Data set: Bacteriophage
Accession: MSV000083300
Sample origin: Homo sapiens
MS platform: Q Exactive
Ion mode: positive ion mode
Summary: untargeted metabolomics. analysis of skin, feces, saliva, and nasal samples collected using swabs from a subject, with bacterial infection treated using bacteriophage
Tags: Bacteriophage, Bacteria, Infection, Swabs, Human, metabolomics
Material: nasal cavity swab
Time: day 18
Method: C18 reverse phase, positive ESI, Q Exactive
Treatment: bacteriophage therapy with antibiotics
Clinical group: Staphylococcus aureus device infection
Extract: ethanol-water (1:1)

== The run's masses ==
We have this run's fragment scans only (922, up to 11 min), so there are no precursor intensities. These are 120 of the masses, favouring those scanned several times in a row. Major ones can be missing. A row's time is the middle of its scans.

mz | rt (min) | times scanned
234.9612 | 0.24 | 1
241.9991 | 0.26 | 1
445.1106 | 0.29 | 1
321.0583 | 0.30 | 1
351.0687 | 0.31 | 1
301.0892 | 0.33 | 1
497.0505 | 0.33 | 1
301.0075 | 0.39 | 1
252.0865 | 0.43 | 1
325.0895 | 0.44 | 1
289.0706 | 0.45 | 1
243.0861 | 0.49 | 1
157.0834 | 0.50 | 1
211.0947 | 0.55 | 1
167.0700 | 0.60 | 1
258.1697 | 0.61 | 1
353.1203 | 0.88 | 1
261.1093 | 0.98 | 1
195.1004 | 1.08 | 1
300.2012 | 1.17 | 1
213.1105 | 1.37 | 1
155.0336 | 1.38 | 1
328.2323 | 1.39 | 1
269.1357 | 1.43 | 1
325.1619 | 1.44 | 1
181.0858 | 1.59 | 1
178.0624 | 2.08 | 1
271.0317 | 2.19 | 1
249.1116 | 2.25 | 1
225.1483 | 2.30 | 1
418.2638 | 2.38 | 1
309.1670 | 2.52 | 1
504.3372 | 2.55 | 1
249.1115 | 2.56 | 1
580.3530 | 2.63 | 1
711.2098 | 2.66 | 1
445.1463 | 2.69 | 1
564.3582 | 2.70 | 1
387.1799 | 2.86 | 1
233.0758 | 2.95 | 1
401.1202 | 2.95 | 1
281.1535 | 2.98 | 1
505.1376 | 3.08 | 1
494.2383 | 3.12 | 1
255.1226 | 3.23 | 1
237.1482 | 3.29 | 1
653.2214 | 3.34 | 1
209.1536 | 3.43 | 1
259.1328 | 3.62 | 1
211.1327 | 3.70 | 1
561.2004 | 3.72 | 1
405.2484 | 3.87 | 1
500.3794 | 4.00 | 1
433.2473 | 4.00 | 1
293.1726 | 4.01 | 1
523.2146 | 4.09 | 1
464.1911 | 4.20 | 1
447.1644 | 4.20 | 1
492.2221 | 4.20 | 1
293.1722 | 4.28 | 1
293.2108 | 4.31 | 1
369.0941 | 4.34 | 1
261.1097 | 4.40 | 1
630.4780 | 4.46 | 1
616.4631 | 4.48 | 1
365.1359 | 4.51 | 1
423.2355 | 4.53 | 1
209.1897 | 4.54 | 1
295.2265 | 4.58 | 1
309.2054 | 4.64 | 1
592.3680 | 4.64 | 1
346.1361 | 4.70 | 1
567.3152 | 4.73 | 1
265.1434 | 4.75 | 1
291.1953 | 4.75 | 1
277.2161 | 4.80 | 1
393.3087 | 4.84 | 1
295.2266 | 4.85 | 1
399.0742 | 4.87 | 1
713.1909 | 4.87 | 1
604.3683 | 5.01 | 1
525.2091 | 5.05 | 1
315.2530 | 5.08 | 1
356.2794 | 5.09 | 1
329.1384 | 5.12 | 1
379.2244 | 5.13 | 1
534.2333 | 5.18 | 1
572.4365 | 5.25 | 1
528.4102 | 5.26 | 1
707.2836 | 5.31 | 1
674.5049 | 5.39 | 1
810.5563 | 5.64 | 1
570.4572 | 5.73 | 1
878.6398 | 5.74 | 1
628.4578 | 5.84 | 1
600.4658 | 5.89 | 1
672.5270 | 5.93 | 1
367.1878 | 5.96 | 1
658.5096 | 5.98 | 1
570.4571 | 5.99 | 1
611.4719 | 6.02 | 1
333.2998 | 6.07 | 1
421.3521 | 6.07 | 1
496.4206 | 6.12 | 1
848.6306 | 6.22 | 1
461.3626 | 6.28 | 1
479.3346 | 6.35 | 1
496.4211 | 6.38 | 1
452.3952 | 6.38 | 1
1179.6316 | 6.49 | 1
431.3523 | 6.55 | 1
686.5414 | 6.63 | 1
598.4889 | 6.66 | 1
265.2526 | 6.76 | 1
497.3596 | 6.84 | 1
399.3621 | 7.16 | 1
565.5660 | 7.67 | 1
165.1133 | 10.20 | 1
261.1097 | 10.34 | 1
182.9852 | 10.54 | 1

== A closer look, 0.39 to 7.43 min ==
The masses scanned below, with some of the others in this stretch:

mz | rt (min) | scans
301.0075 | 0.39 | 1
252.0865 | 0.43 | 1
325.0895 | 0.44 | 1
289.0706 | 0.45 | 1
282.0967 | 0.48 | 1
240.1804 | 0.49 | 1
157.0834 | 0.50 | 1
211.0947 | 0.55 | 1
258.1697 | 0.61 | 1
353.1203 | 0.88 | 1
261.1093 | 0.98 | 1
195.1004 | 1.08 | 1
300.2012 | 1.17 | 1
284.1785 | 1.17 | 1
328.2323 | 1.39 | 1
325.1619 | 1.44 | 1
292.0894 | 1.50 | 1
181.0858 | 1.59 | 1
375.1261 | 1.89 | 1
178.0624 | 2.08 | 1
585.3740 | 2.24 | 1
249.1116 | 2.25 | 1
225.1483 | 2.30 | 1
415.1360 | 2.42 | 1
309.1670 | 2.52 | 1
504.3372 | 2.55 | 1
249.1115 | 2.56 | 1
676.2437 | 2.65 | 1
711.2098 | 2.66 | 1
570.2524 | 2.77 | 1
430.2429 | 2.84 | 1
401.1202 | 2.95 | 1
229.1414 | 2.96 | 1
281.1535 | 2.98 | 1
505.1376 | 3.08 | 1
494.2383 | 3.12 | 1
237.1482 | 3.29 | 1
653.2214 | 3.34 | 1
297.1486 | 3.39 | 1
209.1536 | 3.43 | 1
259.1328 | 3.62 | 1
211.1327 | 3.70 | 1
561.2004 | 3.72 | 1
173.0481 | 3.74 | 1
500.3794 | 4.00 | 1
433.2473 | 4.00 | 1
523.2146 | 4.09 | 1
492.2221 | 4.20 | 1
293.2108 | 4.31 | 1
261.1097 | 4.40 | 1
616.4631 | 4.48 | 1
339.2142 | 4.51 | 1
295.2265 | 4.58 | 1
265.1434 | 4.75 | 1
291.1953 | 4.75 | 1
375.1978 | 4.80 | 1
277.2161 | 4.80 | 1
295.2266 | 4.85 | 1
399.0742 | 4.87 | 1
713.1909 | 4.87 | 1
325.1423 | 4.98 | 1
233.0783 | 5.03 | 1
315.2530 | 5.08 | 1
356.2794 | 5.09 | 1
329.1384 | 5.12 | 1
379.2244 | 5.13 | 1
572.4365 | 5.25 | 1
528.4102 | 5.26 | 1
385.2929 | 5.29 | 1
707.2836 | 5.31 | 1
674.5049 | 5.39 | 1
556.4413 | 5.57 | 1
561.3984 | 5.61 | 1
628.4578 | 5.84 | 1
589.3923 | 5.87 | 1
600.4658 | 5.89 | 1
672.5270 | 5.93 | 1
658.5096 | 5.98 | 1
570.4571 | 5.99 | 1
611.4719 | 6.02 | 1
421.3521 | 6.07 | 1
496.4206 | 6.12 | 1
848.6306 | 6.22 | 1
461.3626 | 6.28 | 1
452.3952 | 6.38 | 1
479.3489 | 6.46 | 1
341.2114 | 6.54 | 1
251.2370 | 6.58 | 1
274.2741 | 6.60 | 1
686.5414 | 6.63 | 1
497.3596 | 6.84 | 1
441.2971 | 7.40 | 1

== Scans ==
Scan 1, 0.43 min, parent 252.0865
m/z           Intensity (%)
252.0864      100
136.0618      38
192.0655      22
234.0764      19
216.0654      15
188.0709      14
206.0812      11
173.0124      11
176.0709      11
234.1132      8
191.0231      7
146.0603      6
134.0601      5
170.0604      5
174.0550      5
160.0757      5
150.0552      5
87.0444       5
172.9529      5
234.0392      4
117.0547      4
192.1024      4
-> Tentative composition C12H14NO5+. Confidence 0.63.
Peak assignments:
- 252.0864 C12H14NO5+ (precursor)
- 234.0764 C12H12NO4+ (H2O lost)
- 216.0654 C12H10NO3+ (2 H2O lost)
- 206.0812 C11H12NO3+ (CH2O2 lost)
- 192.0655 C10H10NO3+ (C2H4O2 lost)
- 188.0709 C11H10NO2+ (CH2O2 + H2O lost)
- 176.0709 C10H10NO2+ (C2H4O3 lost)
- 174.0550 C10H8NO2+ (C2H6O3 lost)
- 170.0604 C11H8NO+
- 160.0757 C10H10NO+ (C2H4O4 lost)
- 150.0552 C8H8NO2+
- 146.0603 C9H8NO+
- 134.0601 C8H8NO+
- 117.0547 C5H9O3+
- 87.0444 C4H7O2+

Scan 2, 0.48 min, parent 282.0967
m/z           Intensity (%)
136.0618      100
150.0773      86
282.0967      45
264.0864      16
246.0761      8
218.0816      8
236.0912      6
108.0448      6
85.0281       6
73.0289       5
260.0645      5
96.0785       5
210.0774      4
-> Tentative composition C13H16NO6+. This spectrum alone may not be enough to confirm it.

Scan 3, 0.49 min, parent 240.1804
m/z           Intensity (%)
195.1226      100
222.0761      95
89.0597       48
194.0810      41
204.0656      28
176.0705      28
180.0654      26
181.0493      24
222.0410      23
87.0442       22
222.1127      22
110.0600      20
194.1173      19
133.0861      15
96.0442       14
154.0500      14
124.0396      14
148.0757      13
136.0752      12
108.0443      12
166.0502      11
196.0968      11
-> Tentative composition C10H26NO5+.

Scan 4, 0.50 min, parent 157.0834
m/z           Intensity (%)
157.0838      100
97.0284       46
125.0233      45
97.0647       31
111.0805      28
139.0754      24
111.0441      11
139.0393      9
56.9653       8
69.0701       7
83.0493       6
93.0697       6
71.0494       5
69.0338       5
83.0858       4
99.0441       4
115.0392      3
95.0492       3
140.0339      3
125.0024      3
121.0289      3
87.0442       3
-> Fragments with one fitting formula: 111.0441 C6H7O2+, 99.0441 C5H7O2+, 97.0284 C5H5O2+, 87.0442 C4H7O2+, 83.0493 C5H7O+. No confident formula. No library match.

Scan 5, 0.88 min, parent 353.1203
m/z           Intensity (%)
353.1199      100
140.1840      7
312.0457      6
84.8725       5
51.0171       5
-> Tentative composition C13H25N2O5S2+. A better scan would help confirm this.

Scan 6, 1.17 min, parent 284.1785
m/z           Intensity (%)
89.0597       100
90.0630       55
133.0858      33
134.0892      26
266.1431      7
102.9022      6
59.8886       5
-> [M+H]+ of C12H26O7, probably Hexaethylene glycol, OCCOCCOCCOCCOCCOCCO. Confidence 0.76. Class: Organooxygen compounds. The selected precursor is its M+1 isotope peak.

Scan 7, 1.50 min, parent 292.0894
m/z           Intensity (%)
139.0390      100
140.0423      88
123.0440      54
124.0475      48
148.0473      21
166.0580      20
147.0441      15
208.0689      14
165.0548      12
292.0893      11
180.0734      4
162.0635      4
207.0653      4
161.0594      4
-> The ion is C15H15O6+. The selected precursor is its M+1 isotope peak.

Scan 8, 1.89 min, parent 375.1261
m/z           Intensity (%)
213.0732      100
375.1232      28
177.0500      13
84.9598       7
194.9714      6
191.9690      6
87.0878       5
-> Tentative composition C14H24NaO10+. Confidence 0.74.
Peak assignments:
- 375.1232 C14H24NaO10+ (precursor)
- 213.0732 C8H14NaO5+

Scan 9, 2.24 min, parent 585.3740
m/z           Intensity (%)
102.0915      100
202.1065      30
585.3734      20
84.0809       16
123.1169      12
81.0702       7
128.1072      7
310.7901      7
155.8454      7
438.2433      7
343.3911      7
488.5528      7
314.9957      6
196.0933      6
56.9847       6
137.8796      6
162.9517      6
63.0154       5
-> Fragments with one fitting formula: 128.1072 C7H14NO+, 123.1169 C9H15+, 102.0915 C5H12NO+, 84.0809 C5H10N+, 81.0702 C6H9+. Often a marker: 84.0809 (lysine or pipecolate immonium); isomers are possible. No confident formula. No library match.

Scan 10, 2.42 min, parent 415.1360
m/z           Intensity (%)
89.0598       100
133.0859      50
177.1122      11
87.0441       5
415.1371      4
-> Tentative composition C20H24NaO8+. Another ion of the same compound would help confirm this. Confidence 0.81.
Peak assignments:
- 415.1371 C20H24NaO8+ (precursor)
- 177.1122 C8H17O4+
- 133.0859 C6H13O3+
- 89.0598 C4H9O2+
- 87.0441 C4H7O2+

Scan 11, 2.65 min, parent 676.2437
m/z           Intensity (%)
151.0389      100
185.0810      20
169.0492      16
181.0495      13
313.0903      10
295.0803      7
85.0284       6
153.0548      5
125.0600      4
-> Ion C29H42NO17+, likely [M+NH4]+ of C29H38O17; structure open. Confidence 0.89.
Peak assignments:
- 295.0803 C14H15O7+
- 185.0810 C9H13O4+
- 181.0495 C9H9O4+
- 169.0492 C8H9O4+
- 153.0548 C8H9O3+
- 151.0389 C8H7O3+
- 125.0600 C7H9O2+
- 85.0284 C4H5O2+

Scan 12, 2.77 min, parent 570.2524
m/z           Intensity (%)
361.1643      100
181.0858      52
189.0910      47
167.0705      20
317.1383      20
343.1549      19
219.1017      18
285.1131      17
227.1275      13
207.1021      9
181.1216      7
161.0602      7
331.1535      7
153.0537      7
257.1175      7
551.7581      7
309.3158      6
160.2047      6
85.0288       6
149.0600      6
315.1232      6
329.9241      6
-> Tentatively COc1cc(C2Oc3c(OC)cc(CCCO)cc3C2COC2OC(CO)C(O)C(O)C2O)cc(OC)c1O or a related isomer (C27H36O12, [M+NH4]+). Confidence 0.52.
Peak assignments:
- 361.1643 C20H25O6+
- 343.1549 C20H23O5+
- 331.1535 C19H23O5+
- 317.1383 C18H21O5+
- 315.1232 C18H19O5+
- 285.1131 C17H17O4+
- 257.1175 C16H17O3+
- 227.1275 C12H19O4+
- 219.1017 C13H15O3+
- 207.1021 C12H15O3+
- 189.0910 C12H13O2+
- 181.1216 C11H17O2+
- 181.0858 C10H13O3+
- 167.0705 C9H11O3+
- 161.0602 C10H9O2+
- 153.0537 C8H9O3+
- 149.0600 C9H9O2+
- 85.0288 C4H5O2+

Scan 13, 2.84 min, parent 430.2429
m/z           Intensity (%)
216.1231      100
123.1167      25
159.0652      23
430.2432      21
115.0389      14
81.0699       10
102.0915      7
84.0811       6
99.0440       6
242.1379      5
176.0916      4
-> [M+H]+ of C21H35NO8, probably COC(=O)CCC(=O)OCCN1C(C)(C)CC(OC(=O)CCC(=O)OC)CC1(C)C. Confidence 0.77.
Structure candidates for C21H35NO8 [M+H]+, most likely first:
- COC(=O)CCC(=O)OCCN1C(C)(C)CC(OC(=O)CCC(=O)OC)CC1(C)C 0.77
- other 0.23
Peak assignments:
- 430.2432 C21H36NO8+ (precursor)
- 242.1379 C12H20NO4+
- 216.1231 C10H18NO4+
- 176.0916 C7H14NO4+
- 159.0652 C7H11O4+ (piece *CCOC(=O)CCC(=O)OC)
- 123.1167 C9H15+
- 115.0389 C5H7O3+ (piece *C(=O)CCC(=O)OC)
- 102.0915 C5H12NO+
- 99.0440 C5H7O2+
- 84.0811 C5H10N+ tetrahydropyridinium (piperidine type)
- 81.0699 C6H9+

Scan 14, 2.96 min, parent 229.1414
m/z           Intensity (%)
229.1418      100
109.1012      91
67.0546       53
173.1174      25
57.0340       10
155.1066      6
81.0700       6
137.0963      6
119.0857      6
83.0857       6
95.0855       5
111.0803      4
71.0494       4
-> Fragments with one fitting formula: 173.1174 C9H17O3+, 155.1066 C9H15O2+, 95.0855 C7H11+. No confident formula. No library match.

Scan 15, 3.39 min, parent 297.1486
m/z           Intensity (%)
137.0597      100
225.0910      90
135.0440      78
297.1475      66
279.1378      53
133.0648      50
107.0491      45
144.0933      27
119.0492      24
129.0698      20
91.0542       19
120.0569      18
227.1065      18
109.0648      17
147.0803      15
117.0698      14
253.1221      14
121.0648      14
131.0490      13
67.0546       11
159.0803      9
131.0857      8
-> Tentative composition C19H21O3+. A better scan would help confirm this. Confidence 0.89.
Peak assignments:
- 297.1475 C19H21O3+ (precursor)
- 279.1378 C19H19O2+ (H2O lost)
- 253.1221 C17H17O2+ (C2H4O lost)
- 227.1065 C15H15O2+ (C4H6O lost)
- 225.0910 C15H13O2+ (C4H8O lost)
- 159.0803 C11H11O+
- 147.0803 C10H11O+
- 144.0933 C11H12+•
- 137.0597 C8H9O2+
- 135.0440 C8H7O2+
- 133.0648 C9H9O+
- 131.0857 C10H11+
- 131.0490 C9H7O+
- 129.0698 C10H9+
- 121.0648 C8H9O+
- 120.0569 C8H8O+•
- 119.0492 C8H7O+
- 117.0698 C9H9+
- 109.0648 C7H9O+
- 107.0491 C7H7O+
- 91.0542 C7H7+
- 67.0546 C5H7+

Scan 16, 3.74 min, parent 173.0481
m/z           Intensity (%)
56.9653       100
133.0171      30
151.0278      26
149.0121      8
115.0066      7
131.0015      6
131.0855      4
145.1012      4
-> Likely calcium adduct ion: CaC6H13O3+. Confidence 0.61.

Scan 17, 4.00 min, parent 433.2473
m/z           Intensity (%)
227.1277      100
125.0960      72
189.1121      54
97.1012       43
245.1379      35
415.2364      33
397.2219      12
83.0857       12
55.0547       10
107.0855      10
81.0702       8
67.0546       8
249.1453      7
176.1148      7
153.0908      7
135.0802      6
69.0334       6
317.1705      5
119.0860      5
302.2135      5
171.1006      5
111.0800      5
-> Likely magnesium adduct ion: MgC18H39N3O5S+. Confidence 0.54.

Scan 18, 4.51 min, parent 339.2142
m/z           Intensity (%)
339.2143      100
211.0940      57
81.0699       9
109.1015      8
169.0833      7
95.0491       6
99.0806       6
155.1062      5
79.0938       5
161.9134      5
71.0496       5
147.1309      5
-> Fragments with one fitting formula: 109.1015 C8H13+, 99.0806 C6H11O+, 95.0491 C6H7O+, 81.0699 C6H9+, 71.0496 C4H7O+. Ranked ion formulas (unconfirmed): C17H32NaO5+ 0.20. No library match.

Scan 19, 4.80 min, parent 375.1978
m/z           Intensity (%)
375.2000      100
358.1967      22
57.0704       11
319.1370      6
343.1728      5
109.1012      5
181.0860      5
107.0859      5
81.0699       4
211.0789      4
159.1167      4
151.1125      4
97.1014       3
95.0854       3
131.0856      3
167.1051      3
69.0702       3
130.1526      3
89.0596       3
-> Neutral losses: CH4O to 343.1728. Fragments with one fitting formula: 159.1167 C12H15+, 131.0856 C10H11+, 109.1012 C8H13+, 107.0859 C8H11+, 97.1014 C7H13+, 95.0854 C7H11+, 89.0596 C4H9O2+, 81.0699 C6H9+, 69.0702 C5H9+, 57.0704 C4H9+. Ranked ion formulas (unconfirmed): C22H31O3S+ 0.13; C16H32NaO8+ 0.11. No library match.

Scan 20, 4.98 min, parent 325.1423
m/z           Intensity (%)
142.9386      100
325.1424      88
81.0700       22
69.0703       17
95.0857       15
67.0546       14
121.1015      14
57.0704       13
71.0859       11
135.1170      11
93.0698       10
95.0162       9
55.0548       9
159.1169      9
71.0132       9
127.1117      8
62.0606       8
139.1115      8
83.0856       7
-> Fragments with one fitting formula: 159.1169 C12H15+, 139.1115 C9H15O+, 135.1170 C10H15+, 127.1117 C8H15O+, 121.1015 C9H13+, 95.0857 C7H11+, 93.0698 C7H9+, 83.0856 C6H11+, 81.0700 C6H9+, 71.0859 C5H11+, 71.0132 C3H3O2+, 69.0703 C5H9+, 67.0546 C5H7+, 62.0606 C2H8NO+, 57.0704 C4H9+, 55.0548 C4H7+. No confident formula. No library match.

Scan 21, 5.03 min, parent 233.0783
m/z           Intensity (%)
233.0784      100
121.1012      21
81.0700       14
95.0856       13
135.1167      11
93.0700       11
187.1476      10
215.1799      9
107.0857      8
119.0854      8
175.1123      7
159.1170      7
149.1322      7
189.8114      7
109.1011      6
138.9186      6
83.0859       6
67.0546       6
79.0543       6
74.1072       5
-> Ion C11H14NaO4+, likely [M+Na]+ of C11H14O4; structure open. Confidence 0.90.
Peak assignments:
- 233.0784 C11H14NaO4+ (precursor)
- 121.1012 C9H13+
- 119.0854 C9H11+
- 109.1011 C8H13+
- 107.0857 C8H11+
- 95.0856 C7H11+
- 93.0700 C7H9+
- 83.0859 C6H11+
- 81.0700 C6H9+
- 79.0543 C6H7+
- 67.0546 C5H7+

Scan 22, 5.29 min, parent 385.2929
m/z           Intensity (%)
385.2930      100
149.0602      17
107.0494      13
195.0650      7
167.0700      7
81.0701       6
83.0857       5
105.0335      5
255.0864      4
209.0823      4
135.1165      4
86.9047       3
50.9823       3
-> Tentative composition C20H42NaO5+. Another ion of the same compound would help confirm this.

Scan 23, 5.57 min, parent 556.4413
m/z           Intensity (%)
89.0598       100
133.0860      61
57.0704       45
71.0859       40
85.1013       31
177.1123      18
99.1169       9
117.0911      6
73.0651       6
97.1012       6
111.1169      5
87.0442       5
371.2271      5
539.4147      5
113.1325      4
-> [M+NH4]+ of C28H58O9; probably Octaethylene glycol monododecyl ether, CCCCCCCCCCCCOCCOCCOCCOCCOCCOCCOCCOCCO or a near isomer. Confidence 0.74.
Peak assignments:
- 539.4147 C28H59O9+ (NH3 lost)
- 371.2271 C16H35O9+
- 177.1123 C8H17O4+
- 133.0860 C6H13O3+
- 117.0911 C6H13O2+
- 113.1325 C8H17+
- 111.1169 C8H15+
- 99.1169 C7H15+
- 97.1012 C7H13+
- 89.0598 C4H9O2+
- 87.0442 C4H7O2+
- 85.1013 C6H13+
- 73.0651 C4H9O+
- 71.0859 C5H11+
- 57.0704 C4H9+

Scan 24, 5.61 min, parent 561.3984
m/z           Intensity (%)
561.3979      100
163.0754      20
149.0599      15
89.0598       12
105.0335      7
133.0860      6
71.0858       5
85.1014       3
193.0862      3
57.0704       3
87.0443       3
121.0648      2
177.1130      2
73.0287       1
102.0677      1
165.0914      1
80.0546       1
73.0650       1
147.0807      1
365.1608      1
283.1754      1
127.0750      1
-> Appears at about the same time as scan 23, and together they fit one molecule, C28H58O9, as [M+NH4]+ there and [M+Na]+ here. From this scan alone: Fragments with one fitting formula: 133.0860 C6H13O3+, 121.0648 C8H9O+, 89.0598 C4H9O2+, 87.0443 C4H7O2+, 85.1014 C6H13+, 73.0287 C3H5O2+, 71.0858 C5H11+, 57.0704 C4H9+. Often a marker: 133.0860 (polyethylene glycol unit), 89.0598 (polyethylene glycol unit); isomers are possible. Ranked ion formulas (unconfirmed): C30H57O9+ 0.46. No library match.

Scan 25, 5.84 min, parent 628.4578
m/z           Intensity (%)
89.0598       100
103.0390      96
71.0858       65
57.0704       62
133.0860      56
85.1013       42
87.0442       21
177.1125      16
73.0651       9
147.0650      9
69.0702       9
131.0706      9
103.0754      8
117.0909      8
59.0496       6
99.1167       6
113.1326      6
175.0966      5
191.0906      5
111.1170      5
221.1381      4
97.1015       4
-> Fragments with one fitting formula: 133.0860 C6H13O3+, 131.0706 C6H11O3+, 117.0909 C6H13O2+, 113.1326 C8H17+, 103.0754 C5H11O2+, 103.0390 C4H7O3+, 99.1167 C7H15+, 89.0598 C4H9O2+, 87.0442 C4H7O2+, 85.1013 C6H13+, 73.0651 C4H9O+, 71.0858 C5H11+, 69.0702 C5H9+, 59.0496 C3H7O+, 57.0704 C4H9+. Often a marker: 133.0860 (polyethylene glycol unit), 89.0598 (polyethylene glycol unit); isomers are possible. No confident formula. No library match.

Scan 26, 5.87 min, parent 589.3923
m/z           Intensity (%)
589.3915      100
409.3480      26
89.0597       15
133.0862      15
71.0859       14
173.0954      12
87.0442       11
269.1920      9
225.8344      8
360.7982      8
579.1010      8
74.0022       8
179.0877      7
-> Tentative composition C29H58NaO10+.

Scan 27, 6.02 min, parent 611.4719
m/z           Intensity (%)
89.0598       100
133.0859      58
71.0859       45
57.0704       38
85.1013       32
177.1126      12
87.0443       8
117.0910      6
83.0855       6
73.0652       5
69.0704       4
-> Tentatively CCCCCCCCCCCCCCOCCOCCOCCOCCOCCOCCOCCOCCOCCO or a related isomer (C32H66O10, [M+H]+). Confidence 0.56.
Peak assignments:
- 177.1126 C8H17O4+
- 133.0859 C6H13O3+
- 117.0910 C6H13O2+
- 89.0598 C4H9O2+
- 87.0443 C4H7O2+
- 85.1013 C6H13+
- 83.0855 C6H11+
- 73.0652 C4H9O+
- 71.0859 C5H11+
- 69.0704 C5H9+
- 57.0704 C4H9+

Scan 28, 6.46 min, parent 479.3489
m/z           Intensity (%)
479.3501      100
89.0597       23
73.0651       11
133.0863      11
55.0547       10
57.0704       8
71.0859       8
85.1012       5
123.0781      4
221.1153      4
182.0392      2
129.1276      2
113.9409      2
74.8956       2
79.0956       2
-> The ion is C30H48NaO3+. Another ion of the same compound would help confirm this. Confidence 0.94.
Peak assignments:
- 479.3501 C30H48NaO3+ (precursor)
- 221.1153 C11H18NaO3+
- 129.1276 C8H17O+
- 123.0781 C6H12NaO+
- 85.1012 C6H13+
- 73.0651 C4H9O+
- 71.0859 C5H11+
- 57.0704 C4H9+
- 55.0547 C4H7+

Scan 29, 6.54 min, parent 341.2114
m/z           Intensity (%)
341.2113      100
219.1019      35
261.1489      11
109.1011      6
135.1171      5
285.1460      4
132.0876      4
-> The ion is C22H29O3+. Confidence 0.99.
Structure candidates for C22H30O4 [M+H-H2O]+, most likely first:
- delta(9)-Tetrahydrocannabinolic acid, CCCCCc1cc2c(c(O)c1C(=O)O)C1C=C(C)CCC1C(C)(C)O2 0.29
- Cannabidiolic acid, C=C(C)C1CCC(C)=CC1c1c(O)cc(CCCCC)c(C(=O)O)c1O 0.25
- Thca-b, CCCCCc1cc(O)c2c(c1C(=O)O)OC(C)(C)C1CCC(C)=CC21 0.04
- other 0.42
Peak assignments:
- 341.2113 C22H29O3+ (precursor)
- 261.1489 C16H21O3+ (C6H8 lost)
- 219.1019 C13H15O3+
- 135.1171 C10H15+
- 109.1011 C8H13+

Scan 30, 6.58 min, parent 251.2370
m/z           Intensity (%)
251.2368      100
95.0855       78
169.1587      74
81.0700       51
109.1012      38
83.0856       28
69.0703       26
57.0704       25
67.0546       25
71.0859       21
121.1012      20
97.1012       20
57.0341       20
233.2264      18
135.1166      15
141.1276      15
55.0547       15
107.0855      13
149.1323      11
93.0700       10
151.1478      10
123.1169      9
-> Ion C17H31O+, likely [M+H]+ of C17H30O; structure open. Confidence 0.85.
Structure candidates for C17H30O [M+H]+, most likely first:
- CCCCCCCCC(=O)C=CC1CCCCC1 (in silico) 0.11
- other 0.89
Peak assignments:
- 251.2368 C17H31O+ (precursor)
- 233.2264 C17H29+ (H2O lost)
- 169.1587 C11H21O+ (C6H10 lost)
- 151.1478 C11H19+
- 149.1323 C11H17+
- 141.1276 C9H17O+
- 135.1166 C10H15+
- 123.1169 C9H15+
- 121.1012 C9H13+
- 109.1012 C8H13+
- 107.0855 C8H11+
- 97.1012 C7H13+
- 95.0855 C7H11+
- 93.0700 C7H9+
- 83.0856 C6H11+
- 81.0700 C6H9+
- 71.0859 C5H11+
- 69.0703 C5H9+
- 67.0546 C5H7+
- 57.0704 C4H9+
- 57.0341 C3H5O+
- 55.0547 C4H7+

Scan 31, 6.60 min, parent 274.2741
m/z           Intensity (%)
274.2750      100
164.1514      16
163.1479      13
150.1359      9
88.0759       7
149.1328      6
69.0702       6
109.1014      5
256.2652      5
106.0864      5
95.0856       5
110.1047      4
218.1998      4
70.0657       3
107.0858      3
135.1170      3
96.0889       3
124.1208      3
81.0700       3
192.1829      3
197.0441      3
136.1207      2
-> Tentative composition C16H36NO2+.

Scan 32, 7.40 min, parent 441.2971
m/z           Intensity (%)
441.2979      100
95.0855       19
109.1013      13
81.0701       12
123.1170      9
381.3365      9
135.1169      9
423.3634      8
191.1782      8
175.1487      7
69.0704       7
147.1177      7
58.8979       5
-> Tentatively Diisononyl phthalate, CC(C)CCCCCCOC(=O)c1ccccc1C(=O)OCCCCCCC(C)C or a related isomer (C26H42O4, [M+Na]+). A better scan would help confirm this. Confidence 0.57.
Peak assignments:
- 441.2979 C26H42NaO4+ (precursor)
- 175.1487 C13H19+
- 147.1177 C11H15+
- 135.1169 C10H15+
- 123.1170 C9H15+
- 109.1013 C8H13+
- 95.0855 C7H11+
- 81.0701 C6H9+
- 69.0704 C5H9+

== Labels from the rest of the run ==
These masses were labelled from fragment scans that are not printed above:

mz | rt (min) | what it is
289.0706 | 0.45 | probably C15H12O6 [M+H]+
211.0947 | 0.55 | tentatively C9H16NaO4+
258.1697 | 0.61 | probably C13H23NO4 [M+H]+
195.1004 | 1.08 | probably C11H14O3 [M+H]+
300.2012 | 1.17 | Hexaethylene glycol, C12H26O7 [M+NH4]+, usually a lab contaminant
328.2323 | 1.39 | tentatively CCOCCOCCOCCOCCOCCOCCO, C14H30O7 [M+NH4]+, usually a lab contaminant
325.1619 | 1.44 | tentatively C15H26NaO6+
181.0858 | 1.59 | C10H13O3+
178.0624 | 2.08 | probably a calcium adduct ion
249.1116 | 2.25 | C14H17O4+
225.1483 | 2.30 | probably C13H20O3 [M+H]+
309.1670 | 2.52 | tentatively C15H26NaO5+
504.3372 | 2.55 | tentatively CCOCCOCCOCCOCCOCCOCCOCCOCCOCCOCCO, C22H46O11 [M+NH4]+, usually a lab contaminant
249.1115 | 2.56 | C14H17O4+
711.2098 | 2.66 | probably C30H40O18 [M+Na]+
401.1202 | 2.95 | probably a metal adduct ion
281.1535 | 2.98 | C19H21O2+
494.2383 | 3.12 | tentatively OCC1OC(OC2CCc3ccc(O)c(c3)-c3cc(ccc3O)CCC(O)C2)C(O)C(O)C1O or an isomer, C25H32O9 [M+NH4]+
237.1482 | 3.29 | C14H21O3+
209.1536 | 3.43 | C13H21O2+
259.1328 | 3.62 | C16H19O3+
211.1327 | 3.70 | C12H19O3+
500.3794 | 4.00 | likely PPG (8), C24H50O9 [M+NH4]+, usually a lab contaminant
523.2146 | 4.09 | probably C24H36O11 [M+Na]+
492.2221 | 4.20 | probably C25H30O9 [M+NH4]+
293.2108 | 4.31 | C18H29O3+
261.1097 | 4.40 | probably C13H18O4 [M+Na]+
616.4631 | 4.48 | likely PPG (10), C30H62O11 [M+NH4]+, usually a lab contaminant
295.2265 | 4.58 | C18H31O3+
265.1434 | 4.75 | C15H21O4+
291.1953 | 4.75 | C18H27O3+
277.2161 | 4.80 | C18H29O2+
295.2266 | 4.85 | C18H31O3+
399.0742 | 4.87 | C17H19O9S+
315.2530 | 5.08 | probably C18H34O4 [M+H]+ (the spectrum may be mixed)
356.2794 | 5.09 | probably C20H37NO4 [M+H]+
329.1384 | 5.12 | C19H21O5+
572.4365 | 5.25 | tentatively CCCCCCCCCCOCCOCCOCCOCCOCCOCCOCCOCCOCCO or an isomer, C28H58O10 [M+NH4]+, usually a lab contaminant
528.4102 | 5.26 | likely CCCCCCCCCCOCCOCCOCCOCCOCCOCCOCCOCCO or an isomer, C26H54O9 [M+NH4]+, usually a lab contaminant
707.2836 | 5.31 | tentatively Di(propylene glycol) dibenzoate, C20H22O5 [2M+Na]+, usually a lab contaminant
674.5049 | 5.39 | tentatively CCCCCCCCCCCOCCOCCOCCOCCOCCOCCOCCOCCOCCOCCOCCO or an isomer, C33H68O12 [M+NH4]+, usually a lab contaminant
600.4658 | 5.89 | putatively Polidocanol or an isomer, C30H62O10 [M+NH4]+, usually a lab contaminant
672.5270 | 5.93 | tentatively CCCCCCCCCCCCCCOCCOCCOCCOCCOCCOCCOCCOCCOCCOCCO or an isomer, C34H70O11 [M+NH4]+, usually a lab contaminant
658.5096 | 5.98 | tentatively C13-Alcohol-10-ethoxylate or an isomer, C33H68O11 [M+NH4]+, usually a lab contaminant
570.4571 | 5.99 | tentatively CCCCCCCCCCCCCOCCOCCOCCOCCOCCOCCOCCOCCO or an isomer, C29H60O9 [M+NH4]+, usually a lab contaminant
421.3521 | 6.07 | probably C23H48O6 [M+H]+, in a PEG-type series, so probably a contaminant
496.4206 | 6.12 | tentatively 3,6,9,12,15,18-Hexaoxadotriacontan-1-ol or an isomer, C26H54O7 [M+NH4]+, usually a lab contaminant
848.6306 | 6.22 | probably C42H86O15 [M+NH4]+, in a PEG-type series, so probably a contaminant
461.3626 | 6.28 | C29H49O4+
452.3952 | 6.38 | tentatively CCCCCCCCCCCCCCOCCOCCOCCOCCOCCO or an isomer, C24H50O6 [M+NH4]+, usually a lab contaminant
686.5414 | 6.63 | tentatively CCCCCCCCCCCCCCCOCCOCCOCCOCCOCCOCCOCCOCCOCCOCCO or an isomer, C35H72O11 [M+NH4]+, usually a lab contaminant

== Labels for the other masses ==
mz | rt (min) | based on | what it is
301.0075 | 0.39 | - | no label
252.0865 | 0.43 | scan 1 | tentatively C12H14NO5+
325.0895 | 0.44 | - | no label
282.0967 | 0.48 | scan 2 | tentatively C13H16NO6+
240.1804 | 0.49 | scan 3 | tentatively C10H26NO5+
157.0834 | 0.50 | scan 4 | no label
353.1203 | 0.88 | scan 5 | tentatively C13H25N2O5S2+
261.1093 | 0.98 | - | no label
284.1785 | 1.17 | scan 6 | perhaps an isotope peak of C12H27O7+
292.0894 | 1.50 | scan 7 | perhaps an isotope peak of C15H15O6+
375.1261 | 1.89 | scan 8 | tentatively C14H24NaO10+
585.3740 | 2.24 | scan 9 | no label
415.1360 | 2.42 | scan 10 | tentatively C20H24NaO8+
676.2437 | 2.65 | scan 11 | probably C29H38O17 [M+NH4]+
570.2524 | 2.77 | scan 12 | tentatively COc1cc(C2Oc3c(OC)cc(CCCO)cc3C2COC2OC(CO)C(O)C(O)C2O)cc(OC)c1O or an isomer, C27H36O12 [M+NH4]+
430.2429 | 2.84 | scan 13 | likely COC(=O)CCC(=O)OCCN1C(C)(C)CC(OC(=O)CCC(=O)OC)CC1(C)C, C21H35NO8 [M+H]+, usually a lab contaminant
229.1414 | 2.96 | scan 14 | no label
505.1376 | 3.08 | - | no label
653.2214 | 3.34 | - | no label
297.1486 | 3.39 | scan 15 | tentatively C19H21O3+
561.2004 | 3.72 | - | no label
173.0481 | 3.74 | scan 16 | probably a calcium adduct ion
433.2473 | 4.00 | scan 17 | probably a magnesium adduct ion
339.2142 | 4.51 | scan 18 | no label
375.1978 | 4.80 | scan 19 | no label
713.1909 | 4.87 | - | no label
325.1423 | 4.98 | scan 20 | no label
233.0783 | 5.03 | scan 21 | probably C11H14O4 [M+Na]+
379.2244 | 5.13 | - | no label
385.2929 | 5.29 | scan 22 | tentatively C20H42NaO5+
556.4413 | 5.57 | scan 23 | likely Octaethylene glycol monododecyl ether or an isomer, C28H58O9 [M+NH4]+, usually a lab contaminant
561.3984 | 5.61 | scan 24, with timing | probably [M+Na]+ of the molecule that gives 556.4413 (likely Octaethylene glycol monododecyl ether or an isomer), usually a lab contaminant
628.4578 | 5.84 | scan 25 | no label
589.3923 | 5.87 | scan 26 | tentatively C29H58NaO10+
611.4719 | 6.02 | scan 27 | tentatively CCCCCCCCCCCCCCOCCOCCOCCOCCOCCOCCOCCOCCOCCO or an isomer, C32H66O10 [M+H]+, usually a lab contaminant
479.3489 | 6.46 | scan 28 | probably C30H48NaO3+
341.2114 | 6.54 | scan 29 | C22H29O3+
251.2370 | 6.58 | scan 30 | probably C17H30O [M+H]+
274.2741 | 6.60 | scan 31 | tentatively C16H36NO2+
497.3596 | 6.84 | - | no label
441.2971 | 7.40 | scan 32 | tentatively Diisononyl phthalate or an isomer, C26H42O4 [M+Na]+, usually a lab contaminant

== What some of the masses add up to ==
- At 5.57 min, 2 masses probably come from one molecule, likely Octaethylene glycol monododecyl ether or an isomer (C28H58O9), usually a lab contaminant: 556.4413 [M+NH4]+ and 561.3984 [M+Na]+.